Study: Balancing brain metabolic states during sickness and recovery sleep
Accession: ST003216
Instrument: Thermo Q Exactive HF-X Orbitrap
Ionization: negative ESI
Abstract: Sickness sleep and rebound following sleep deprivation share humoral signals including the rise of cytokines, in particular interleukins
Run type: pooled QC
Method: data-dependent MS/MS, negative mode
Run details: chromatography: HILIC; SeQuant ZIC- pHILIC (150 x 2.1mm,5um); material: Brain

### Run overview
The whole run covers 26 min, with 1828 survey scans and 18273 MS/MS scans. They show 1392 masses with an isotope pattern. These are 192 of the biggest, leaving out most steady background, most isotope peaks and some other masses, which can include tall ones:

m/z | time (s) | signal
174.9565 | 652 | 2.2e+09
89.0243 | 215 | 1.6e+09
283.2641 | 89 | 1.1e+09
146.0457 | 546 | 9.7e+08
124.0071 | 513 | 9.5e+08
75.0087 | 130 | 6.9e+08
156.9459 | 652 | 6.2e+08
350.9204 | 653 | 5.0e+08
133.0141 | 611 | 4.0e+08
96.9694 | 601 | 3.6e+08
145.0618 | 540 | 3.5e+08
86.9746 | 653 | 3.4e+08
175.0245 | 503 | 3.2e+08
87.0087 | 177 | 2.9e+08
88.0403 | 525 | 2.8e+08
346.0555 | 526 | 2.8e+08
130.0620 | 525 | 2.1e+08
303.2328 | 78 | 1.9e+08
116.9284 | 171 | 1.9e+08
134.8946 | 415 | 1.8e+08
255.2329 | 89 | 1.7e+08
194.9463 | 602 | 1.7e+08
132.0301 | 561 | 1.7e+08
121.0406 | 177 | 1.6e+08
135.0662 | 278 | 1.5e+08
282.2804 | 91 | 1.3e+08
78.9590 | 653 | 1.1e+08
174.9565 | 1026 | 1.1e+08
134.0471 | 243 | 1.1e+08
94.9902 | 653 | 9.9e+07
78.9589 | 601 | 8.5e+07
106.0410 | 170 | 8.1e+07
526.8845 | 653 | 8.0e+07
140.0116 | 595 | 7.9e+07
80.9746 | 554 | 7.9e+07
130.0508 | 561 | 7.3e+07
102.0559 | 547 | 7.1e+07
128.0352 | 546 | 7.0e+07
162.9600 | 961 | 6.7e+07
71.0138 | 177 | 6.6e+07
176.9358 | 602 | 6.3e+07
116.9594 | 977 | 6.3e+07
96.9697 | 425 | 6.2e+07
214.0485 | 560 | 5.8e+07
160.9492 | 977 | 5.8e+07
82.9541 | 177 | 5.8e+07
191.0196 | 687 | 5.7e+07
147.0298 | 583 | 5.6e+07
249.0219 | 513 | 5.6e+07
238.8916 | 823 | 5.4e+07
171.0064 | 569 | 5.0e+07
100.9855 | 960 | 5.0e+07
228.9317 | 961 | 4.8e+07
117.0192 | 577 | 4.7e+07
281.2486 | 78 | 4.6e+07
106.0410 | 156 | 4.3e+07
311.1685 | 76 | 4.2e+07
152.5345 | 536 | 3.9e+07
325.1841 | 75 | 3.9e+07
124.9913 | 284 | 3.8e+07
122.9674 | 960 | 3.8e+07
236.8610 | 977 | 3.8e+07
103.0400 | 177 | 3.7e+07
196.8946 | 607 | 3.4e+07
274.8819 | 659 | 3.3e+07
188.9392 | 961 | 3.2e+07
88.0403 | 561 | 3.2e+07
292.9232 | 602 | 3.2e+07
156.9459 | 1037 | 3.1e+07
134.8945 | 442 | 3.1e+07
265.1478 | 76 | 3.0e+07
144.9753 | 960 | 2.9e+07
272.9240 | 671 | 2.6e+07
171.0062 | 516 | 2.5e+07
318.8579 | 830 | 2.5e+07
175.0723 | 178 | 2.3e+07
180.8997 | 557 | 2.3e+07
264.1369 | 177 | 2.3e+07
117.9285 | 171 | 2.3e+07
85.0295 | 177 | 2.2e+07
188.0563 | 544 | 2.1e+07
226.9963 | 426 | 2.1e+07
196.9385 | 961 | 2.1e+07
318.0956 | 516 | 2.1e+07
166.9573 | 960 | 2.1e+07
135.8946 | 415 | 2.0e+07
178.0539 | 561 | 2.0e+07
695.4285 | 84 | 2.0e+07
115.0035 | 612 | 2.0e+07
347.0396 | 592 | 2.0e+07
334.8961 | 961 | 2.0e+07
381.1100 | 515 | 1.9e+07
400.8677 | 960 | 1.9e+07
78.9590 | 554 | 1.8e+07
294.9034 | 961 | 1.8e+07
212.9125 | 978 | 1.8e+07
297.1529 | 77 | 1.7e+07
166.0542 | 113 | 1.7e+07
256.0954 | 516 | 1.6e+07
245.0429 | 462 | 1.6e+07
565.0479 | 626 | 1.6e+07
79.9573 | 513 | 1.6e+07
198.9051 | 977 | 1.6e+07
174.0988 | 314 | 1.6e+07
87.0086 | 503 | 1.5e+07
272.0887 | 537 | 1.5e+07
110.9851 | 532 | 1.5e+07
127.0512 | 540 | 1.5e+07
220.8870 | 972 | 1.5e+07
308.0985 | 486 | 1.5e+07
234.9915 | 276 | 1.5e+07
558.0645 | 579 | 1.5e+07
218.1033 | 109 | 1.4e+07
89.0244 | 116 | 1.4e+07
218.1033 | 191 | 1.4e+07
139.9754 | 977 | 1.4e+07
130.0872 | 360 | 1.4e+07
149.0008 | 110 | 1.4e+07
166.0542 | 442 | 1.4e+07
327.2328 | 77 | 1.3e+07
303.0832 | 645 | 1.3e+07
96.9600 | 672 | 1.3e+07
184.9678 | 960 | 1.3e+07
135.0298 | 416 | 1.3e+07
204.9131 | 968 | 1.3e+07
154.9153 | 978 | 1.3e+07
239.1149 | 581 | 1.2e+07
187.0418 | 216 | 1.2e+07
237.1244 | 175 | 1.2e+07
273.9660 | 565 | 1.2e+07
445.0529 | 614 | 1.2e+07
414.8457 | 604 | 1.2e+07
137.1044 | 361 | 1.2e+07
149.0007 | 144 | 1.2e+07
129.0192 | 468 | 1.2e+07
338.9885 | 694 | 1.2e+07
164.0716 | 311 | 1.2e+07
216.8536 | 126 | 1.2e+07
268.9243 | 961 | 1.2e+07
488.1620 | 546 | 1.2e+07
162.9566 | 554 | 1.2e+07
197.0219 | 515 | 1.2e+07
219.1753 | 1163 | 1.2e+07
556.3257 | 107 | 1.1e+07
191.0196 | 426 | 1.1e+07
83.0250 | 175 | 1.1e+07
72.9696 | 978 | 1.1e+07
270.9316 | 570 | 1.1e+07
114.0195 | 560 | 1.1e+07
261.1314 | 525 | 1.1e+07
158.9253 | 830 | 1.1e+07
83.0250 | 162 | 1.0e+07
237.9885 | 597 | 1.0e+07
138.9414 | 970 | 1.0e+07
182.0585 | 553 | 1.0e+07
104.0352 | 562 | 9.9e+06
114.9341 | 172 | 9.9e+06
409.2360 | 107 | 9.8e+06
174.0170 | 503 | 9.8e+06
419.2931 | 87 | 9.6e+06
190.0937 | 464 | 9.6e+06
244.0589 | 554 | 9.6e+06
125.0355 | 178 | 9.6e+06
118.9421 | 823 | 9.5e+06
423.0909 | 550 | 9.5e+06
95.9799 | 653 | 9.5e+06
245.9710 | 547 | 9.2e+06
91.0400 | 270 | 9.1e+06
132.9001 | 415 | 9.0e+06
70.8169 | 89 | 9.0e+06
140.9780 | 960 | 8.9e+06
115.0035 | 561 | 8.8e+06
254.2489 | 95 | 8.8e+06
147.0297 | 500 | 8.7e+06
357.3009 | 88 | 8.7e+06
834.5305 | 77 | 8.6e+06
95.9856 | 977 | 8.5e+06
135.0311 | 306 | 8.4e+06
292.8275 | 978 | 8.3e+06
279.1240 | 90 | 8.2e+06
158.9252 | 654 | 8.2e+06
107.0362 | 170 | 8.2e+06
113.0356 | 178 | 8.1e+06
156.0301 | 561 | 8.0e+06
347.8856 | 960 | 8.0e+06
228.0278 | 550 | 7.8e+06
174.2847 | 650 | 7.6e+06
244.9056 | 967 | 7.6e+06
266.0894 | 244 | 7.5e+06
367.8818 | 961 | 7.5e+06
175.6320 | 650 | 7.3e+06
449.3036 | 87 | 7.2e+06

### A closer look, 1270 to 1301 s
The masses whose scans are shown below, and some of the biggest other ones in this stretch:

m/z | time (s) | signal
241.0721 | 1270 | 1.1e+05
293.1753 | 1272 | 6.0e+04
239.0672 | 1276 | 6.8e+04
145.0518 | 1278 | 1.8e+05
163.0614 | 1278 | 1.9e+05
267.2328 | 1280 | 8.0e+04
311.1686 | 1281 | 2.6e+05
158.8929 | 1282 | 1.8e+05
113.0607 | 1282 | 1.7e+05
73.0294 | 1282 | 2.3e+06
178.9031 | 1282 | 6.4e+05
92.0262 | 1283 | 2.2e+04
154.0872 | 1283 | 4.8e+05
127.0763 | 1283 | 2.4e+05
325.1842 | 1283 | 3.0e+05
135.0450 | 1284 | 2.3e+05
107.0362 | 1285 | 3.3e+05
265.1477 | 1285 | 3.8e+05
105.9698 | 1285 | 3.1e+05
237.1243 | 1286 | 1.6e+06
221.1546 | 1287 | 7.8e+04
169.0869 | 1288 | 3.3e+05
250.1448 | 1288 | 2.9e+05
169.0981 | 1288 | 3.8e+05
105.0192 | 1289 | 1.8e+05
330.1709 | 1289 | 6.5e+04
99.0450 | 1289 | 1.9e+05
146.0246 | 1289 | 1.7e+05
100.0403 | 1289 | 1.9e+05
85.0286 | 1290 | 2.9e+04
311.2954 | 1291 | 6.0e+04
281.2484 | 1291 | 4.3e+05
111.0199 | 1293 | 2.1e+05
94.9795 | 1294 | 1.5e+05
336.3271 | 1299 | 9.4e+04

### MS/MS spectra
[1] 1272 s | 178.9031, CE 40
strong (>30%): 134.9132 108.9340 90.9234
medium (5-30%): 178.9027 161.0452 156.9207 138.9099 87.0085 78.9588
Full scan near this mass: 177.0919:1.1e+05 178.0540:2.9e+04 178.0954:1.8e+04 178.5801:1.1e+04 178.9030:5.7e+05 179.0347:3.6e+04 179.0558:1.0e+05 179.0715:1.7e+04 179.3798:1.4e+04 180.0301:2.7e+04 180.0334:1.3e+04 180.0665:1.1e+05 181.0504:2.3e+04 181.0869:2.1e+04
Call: Reads as inorganic or metal-containing ion.

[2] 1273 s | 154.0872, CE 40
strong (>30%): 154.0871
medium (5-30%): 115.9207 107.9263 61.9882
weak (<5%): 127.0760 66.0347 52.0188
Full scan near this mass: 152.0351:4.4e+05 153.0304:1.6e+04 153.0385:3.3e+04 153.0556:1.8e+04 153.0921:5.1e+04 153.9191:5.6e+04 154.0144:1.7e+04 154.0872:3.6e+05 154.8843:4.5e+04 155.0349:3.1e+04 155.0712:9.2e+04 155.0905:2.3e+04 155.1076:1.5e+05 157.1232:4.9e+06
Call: Tentative composition C8H12NO2-.

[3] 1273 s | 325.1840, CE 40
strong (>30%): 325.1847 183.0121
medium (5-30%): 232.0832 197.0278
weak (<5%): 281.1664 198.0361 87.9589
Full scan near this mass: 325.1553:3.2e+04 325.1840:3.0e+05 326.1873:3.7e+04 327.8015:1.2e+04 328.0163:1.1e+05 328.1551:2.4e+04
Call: [M-H]- of C18H30O3S; a weak lead is 4-dodecan-6-ylbenzenesulfonic acid, CCCCCCC(CCCCC)c1ccc(S(=O)(=O)O)cc1 or something close to it. Likely class: Benzene and substituted derivatives.
Assigned peaks: 325.1847: precursor; 197.0278: C9H9O3S-; 183.0121: C8H7O3S-

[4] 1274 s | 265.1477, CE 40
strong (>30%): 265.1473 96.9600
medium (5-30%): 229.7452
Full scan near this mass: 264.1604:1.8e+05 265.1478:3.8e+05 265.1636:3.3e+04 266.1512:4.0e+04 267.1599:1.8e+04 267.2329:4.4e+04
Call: [M-H]- of C12H26O4S; a weak lead is Dodecyl sulfate, CCCCCCCCCCCCOS(=O)(=O)O or something close to it. Likely class: Organic sulfuric acids and derivatives.
Assigned peaks: 265.1473: precursor; 96.9600: HO4S-

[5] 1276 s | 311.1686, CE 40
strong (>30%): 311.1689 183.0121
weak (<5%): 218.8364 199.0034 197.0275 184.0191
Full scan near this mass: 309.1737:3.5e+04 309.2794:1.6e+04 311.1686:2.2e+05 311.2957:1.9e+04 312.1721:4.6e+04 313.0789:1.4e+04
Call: [M-H]- of C17H28O3S; a weak lead is 4-undecylbenzenesulfonic acid, CCCCCCCCCCCc1ccc(S(=O)(=O)O)cc1 or something close to it. Likely class: Benzene and substituted derivatives.
Assigned peaks: 311.1689: precursor; 197.0275: C9H9O3S-; 183.0121: C8H7O3S-

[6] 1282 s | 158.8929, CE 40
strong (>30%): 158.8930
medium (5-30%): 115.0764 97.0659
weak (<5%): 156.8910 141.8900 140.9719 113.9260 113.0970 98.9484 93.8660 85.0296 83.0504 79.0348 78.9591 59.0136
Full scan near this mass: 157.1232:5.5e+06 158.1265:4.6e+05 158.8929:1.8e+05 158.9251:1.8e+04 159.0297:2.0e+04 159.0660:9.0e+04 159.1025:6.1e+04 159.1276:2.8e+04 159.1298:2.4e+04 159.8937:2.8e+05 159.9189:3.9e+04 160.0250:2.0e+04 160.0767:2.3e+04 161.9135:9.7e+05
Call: No confident match or formula. The spectrum may be mixed.

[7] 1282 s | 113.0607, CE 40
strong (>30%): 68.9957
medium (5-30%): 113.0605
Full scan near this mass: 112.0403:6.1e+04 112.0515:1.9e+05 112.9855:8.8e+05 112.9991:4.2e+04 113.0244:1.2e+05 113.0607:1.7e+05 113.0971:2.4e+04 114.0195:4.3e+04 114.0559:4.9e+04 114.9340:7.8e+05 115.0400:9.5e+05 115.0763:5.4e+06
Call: Tentative composition C6H9O2-. A better scan would help confirm this. Some main peaks are unassigned, so the spectrum may be mixed. The spectrum may be mixed.

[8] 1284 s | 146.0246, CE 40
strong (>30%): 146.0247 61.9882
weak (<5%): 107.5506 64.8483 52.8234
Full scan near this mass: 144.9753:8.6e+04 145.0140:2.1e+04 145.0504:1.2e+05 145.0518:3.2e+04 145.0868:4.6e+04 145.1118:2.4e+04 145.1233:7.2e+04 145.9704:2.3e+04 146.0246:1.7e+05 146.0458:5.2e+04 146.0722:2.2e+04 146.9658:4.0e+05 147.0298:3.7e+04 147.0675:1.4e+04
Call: Ion formula C8H4NO2-; adduct and structure open. A better scan would help confirm this.

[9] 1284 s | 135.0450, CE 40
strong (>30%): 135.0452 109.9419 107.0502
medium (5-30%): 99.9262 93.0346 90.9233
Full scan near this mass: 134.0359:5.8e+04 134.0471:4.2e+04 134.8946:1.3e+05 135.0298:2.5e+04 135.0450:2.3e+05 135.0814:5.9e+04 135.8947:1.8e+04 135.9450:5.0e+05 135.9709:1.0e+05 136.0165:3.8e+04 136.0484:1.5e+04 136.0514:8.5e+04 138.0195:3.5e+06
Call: Ion C8H7O2-, likely [M-H]- of C8H8O2; structure open. The spectrum may be mixed.

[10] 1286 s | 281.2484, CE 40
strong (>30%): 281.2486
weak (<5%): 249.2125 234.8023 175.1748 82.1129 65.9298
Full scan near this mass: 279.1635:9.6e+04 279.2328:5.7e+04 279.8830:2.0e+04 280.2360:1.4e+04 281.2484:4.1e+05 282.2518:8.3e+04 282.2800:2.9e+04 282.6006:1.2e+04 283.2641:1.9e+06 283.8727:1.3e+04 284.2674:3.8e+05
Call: Ion formula C18H33O2-; adduct and structure open.

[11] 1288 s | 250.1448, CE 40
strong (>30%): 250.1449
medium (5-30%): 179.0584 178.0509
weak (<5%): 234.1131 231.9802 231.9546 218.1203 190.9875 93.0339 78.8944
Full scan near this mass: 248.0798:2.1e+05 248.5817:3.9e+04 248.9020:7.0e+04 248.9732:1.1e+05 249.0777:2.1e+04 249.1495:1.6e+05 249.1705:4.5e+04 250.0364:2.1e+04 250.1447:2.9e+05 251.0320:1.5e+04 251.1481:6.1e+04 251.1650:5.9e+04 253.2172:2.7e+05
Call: Ion C14H20NO3-, likely [M-H]- of C14H21NO3; structure open.
Assigned peaks: 250.1449: precursor; 234.1131: C13H16NO3- (loss of CH4); 179.0584: C9H9NO3-•; 178.0509: C9H8NO3- (loss of C5H12); 93.0339: C6H5O-

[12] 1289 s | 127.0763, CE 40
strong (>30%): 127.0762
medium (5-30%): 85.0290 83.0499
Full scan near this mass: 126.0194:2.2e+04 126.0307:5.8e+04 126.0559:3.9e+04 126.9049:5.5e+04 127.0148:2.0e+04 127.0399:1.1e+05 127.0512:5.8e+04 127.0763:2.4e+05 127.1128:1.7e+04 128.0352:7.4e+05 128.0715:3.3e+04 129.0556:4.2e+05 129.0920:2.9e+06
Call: Ion C7H11O2-, likely [M-H]- of C7H12O2; structure open.
Assigned peaks: 127.0762: precursor; 85.0290: C4H5O2- (loss of C3H6); 83.0499: C5H7O- (loss of C2H4O)

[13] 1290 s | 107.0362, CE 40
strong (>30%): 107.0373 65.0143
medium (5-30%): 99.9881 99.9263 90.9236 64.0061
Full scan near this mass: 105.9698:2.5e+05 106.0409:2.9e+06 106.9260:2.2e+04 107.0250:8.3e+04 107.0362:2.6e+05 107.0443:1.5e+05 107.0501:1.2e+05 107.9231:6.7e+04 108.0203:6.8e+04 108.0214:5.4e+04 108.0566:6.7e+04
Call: Ion C4H3N4-, likely [M-H]- of C4H4N4; structure open.
Assigned peaks: 107.0373: precursor; 65.0143: C3HN2- (loss of CH2N2); 64.0061: C3N2-•

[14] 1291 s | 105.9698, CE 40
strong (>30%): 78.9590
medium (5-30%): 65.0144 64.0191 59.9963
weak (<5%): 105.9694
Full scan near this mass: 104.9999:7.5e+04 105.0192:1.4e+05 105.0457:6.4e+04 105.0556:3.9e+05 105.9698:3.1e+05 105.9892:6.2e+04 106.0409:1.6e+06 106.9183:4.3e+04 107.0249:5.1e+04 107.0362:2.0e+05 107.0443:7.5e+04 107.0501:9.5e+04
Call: Ion formula CHNO3P-; adduct and structure open. Another ion of the same compound would help confirm this.
Assigned peaks: 105.9694: precursor; 78.9590: O3P- (loss of HCN)

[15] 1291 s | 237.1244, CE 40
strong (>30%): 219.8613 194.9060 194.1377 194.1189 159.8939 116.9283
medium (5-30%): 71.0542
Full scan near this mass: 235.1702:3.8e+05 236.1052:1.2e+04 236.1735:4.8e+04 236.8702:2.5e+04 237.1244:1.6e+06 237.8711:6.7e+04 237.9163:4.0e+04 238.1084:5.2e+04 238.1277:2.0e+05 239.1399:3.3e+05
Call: Ion C12H17N2O3-, likely [M-H]- of C12H18N2O3; structure open. Some main peaks are unassigned, so the spectrum may be mixed.

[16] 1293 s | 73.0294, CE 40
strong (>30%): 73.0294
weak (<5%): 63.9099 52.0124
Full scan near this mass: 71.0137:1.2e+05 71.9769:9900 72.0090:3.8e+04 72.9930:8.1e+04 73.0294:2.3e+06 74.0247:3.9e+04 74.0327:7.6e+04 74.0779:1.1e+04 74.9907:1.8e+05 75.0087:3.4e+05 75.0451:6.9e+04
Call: Tentative composition C3H5O2-. May be an in-source fragment.

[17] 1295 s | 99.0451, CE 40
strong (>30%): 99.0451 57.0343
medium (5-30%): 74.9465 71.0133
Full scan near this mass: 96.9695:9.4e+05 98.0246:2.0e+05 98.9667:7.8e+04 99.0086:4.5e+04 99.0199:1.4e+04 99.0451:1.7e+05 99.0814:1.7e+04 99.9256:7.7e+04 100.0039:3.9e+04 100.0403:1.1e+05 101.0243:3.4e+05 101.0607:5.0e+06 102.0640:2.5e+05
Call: Ion C5H7O2-, likely [M-H]- of C5H8O2; structure open.
Possible structures for C5H8O2 [M-H]- (probability): Acetylacetone, CC(=O)CC(C)=O (0.24); 4-hydroxy-3-penten-2-one, CC(=O)C=C(C)O (0.03); CCC(=O)C(C)=O (0.03); other (0.70)
Assigned peaks: 99.0451: precursor; 71.0133: C3H3O2- (loss of C2H4); 57.0343: C3H5O- (loss of C2H2O)

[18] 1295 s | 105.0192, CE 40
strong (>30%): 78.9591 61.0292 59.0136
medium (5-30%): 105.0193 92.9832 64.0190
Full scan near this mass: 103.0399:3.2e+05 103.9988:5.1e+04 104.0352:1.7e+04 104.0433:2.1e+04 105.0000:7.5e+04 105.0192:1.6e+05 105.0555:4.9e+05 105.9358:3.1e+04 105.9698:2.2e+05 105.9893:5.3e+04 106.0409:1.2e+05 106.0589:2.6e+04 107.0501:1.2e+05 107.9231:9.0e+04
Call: Ion formula C3H5O4-; adduct and structure open.
Assigned peaks: 105.0193: precursor; 61.0292: C2H5O2- (loss of CO2); 59.0136: C2H3O2- (loss of CH2O2)

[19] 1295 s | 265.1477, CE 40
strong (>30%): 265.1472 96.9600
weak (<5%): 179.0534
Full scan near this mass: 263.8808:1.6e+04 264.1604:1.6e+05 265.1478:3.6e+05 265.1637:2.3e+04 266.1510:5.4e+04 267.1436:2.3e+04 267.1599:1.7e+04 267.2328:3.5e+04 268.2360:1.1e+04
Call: Ion C12H25O4S-, likely [M-H]- of C12H26O4S; structure open. Likely class: Organic sulfuric acids and derivatives.
Assigned peaks: 265.1472: precursor; 96.9600: HO4S-

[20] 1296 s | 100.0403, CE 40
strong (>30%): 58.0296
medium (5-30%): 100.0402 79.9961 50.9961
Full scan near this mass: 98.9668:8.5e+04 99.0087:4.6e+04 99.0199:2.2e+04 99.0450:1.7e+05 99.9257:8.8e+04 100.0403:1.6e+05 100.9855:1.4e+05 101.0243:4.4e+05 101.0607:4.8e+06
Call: Ion C4H6NO2-, likely [M-H]- of C4H7NO2; structure open.
Possible structures for C4H7NO2 [M-H]- (probability): Diacetamide, CC(=O)NC(C)=O (0.35); other (0.65)
Assigned peaks: 100.0402: precursor; 58.0296: C2H4NO- (loss of C2H2O)

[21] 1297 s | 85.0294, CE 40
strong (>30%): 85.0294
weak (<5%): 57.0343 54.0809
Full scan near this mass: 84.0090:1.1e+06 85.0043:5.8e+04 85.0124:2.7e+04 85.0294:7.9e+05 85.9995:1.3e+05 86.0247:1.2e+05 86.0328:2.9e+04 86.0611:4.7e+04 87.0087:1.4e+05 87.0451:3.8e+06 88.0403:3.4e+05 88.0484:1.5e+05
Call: Ion formula C4H5O2-; adduct and structure open. Another ion of the same compound would help confirm this.
Assigned peaks: 85.0294: precursor; 57.0343: C3H5O- (loss of CO)

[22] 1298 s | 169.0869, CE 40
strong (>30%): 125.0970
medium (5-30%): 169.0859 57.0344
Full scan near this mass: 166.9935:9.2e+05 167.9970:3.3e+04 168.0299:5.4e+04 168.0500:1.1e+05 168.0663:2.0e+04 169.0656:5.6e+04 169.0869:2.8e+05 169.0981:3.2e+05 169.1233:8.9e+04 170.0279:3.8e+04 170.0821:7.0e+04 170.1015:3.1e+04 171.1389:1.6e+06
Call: Ion C9H13O3-, likely [M-H]- of C9H14O3; structure open.
Possible structures for C9H14O3 [M-H]- (probability): CC(=O)C1CC(C(=O)O)C1(C)C (0.07); 2,2-dimethyl-4-oxocyclohexane-1-carboxylic acid, CC1(C)CC(=O)CCC1C(=O)O (0.07); 3,3-dimethyl-4-oxocyclohexane-1-carboxylic acid, CC1(C)CC(C(=O)O)CCC1=O (0.05); 2,2-dimethyl-5-oxocyclohexane-1-carboxylic acid, CC1(C)CCC(=O)CC1C(=O)O (0.04); 1-methyl-2-oxabicyclo[2.2.2]octane-3-carboxylic acid, CC12CCC(CC1)C(C(=O)O)O2 (0.03); other (0.74)
Assigned peaks: 169.0859: precursor; 125.0970: C8H13O- (loss of CO2); 57.0344: C3H5O-

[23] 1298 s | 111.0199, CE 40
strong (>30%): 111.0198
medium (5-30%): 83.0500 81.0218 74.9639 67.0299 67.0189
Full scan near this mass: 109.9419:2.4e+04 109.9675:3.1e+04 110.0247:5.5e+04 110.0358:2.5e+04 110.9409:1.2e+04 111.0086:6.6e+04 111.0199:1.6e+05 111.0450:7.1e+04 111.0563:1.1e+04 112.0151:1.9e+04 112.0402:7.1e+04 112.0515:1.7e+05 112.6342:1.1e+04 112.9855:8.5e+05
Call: Ion C4H3N2O2-, likely [M-H]- of C4H4N2O2; structure open. The spectrum may be mixed.

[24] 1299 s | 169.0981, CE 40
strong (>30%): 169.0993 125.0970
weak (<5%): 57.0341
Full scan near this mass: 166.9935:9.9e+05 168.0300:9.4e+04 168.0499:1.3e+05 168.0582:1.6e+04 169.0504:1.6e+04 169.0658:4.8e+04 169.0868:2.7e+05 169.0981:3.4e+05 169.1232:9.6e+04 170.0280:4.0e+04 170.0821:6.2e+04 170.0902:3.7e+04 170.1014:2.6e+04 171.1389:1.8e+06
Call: Ion formula C8H13N2O2-; adduct and structure open. The spectrum may be mixed.

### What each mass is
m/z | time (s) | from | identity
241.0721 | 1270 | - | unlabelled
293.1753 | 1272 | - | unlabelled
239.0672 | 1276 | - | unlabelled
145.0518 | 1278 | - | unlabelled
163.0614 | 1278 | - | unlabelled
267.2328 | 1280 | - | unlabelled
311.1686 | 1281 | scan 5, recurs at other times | tentatively 4-undecylbenzenesulfonic acid or an isomer, C17H28O3S [M-H]-, usually a lab contaminant (perhaps background, or a peak's tail)
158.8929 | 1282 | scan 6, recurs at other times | unlabelled (perhaps background, or a peak's tail)
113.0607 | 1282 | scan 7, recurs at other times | tentatively C6H9O2- (the spectrum may be mixed) (perhaps background, or a peak's tail)
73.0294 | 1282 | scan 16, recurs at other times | tentatively C3H5O2- (perhaps background, or a peak's tail)
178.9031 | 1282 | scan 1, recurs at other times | probably an inorganic or metal-containing ion (perhaps background, or a peak's tail)
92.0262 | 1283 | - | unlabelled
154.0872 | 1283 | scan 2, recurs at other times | tentatively C8H12NO2- (perhaps background, or a peak's tail)
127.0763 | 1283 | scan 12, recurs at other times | probably C7H12O2 [M-H]- (perhaps background, or a peak's tail)
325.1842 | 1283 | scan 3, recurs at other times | tentatively 4-dodecan-6-ylbenzenesulfonic acid or an isomer, C18H30O3S [M-H]-, usually a lab contaminant (perhaps background, or a peak's tail)
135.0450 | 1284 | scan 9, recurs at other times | probably C8H8O2 [M-H]- (the spectrum may be mixed) (perhaps background, or a peak's tail)
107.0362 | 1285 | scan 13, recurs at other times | probably C4H4N4 [M-H]- (perhaps background, or a peak's tail)
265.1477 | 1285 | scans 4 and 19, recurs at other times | tentatively Dodecyl sulfate or an isomer, C12H26O4S [M-H]-, usually a lab contaminant (perhaps background, or a peak's tail)
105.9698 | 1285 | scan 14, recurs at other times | probably CHNO3P- (perhaps background, or a peak's tail)
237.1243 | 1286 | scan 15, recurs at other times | probably C12H18N2O3 [M-H]- (the spectrum may be mixed) (perhaps background, or a peak's tail)
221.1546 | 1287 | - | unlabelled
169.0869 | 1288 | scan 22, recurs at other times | probably C9H14O3 [M-H]- (perhaps background, or a peak's tail)
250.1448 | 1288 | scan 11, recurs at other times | probably C14H21NO3 [M-H]- (perhaps background, or a peak's tail)
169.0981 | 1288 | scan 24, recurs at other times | probably C8H13N2O2- (the spectrum may be mixed) (perhaps background, or a peak's tail)
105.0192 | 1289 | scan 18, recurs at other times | C3H5O4- (perhaps background, or a peak's tail)
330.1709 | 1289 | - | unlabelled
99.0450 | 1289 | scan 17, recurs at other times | probably C5H8O2 [M-H]- (perhaps background, or a peak's tail)
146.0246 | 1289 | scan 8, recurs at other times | probably C8H4NO2- (perhaps background, or a peak's tail)
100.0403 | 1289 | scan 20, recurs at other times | probably C4H7NO2 [M-H]- (perhaps background, or a peak's tail)
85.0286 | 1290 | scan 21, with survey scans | probably an isotope peak of 83.0250, and not the ion that its scan alone suggests
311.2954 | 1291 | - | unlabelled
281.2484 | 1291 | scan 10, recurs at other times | probably C18H33O2- (perhaps background, or a peak's tail)
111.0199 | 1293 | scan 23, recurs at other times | probably C4H4N2O2 [M-H]- (the spectrum may be mixed) (perhaps background, or a peak's tail)
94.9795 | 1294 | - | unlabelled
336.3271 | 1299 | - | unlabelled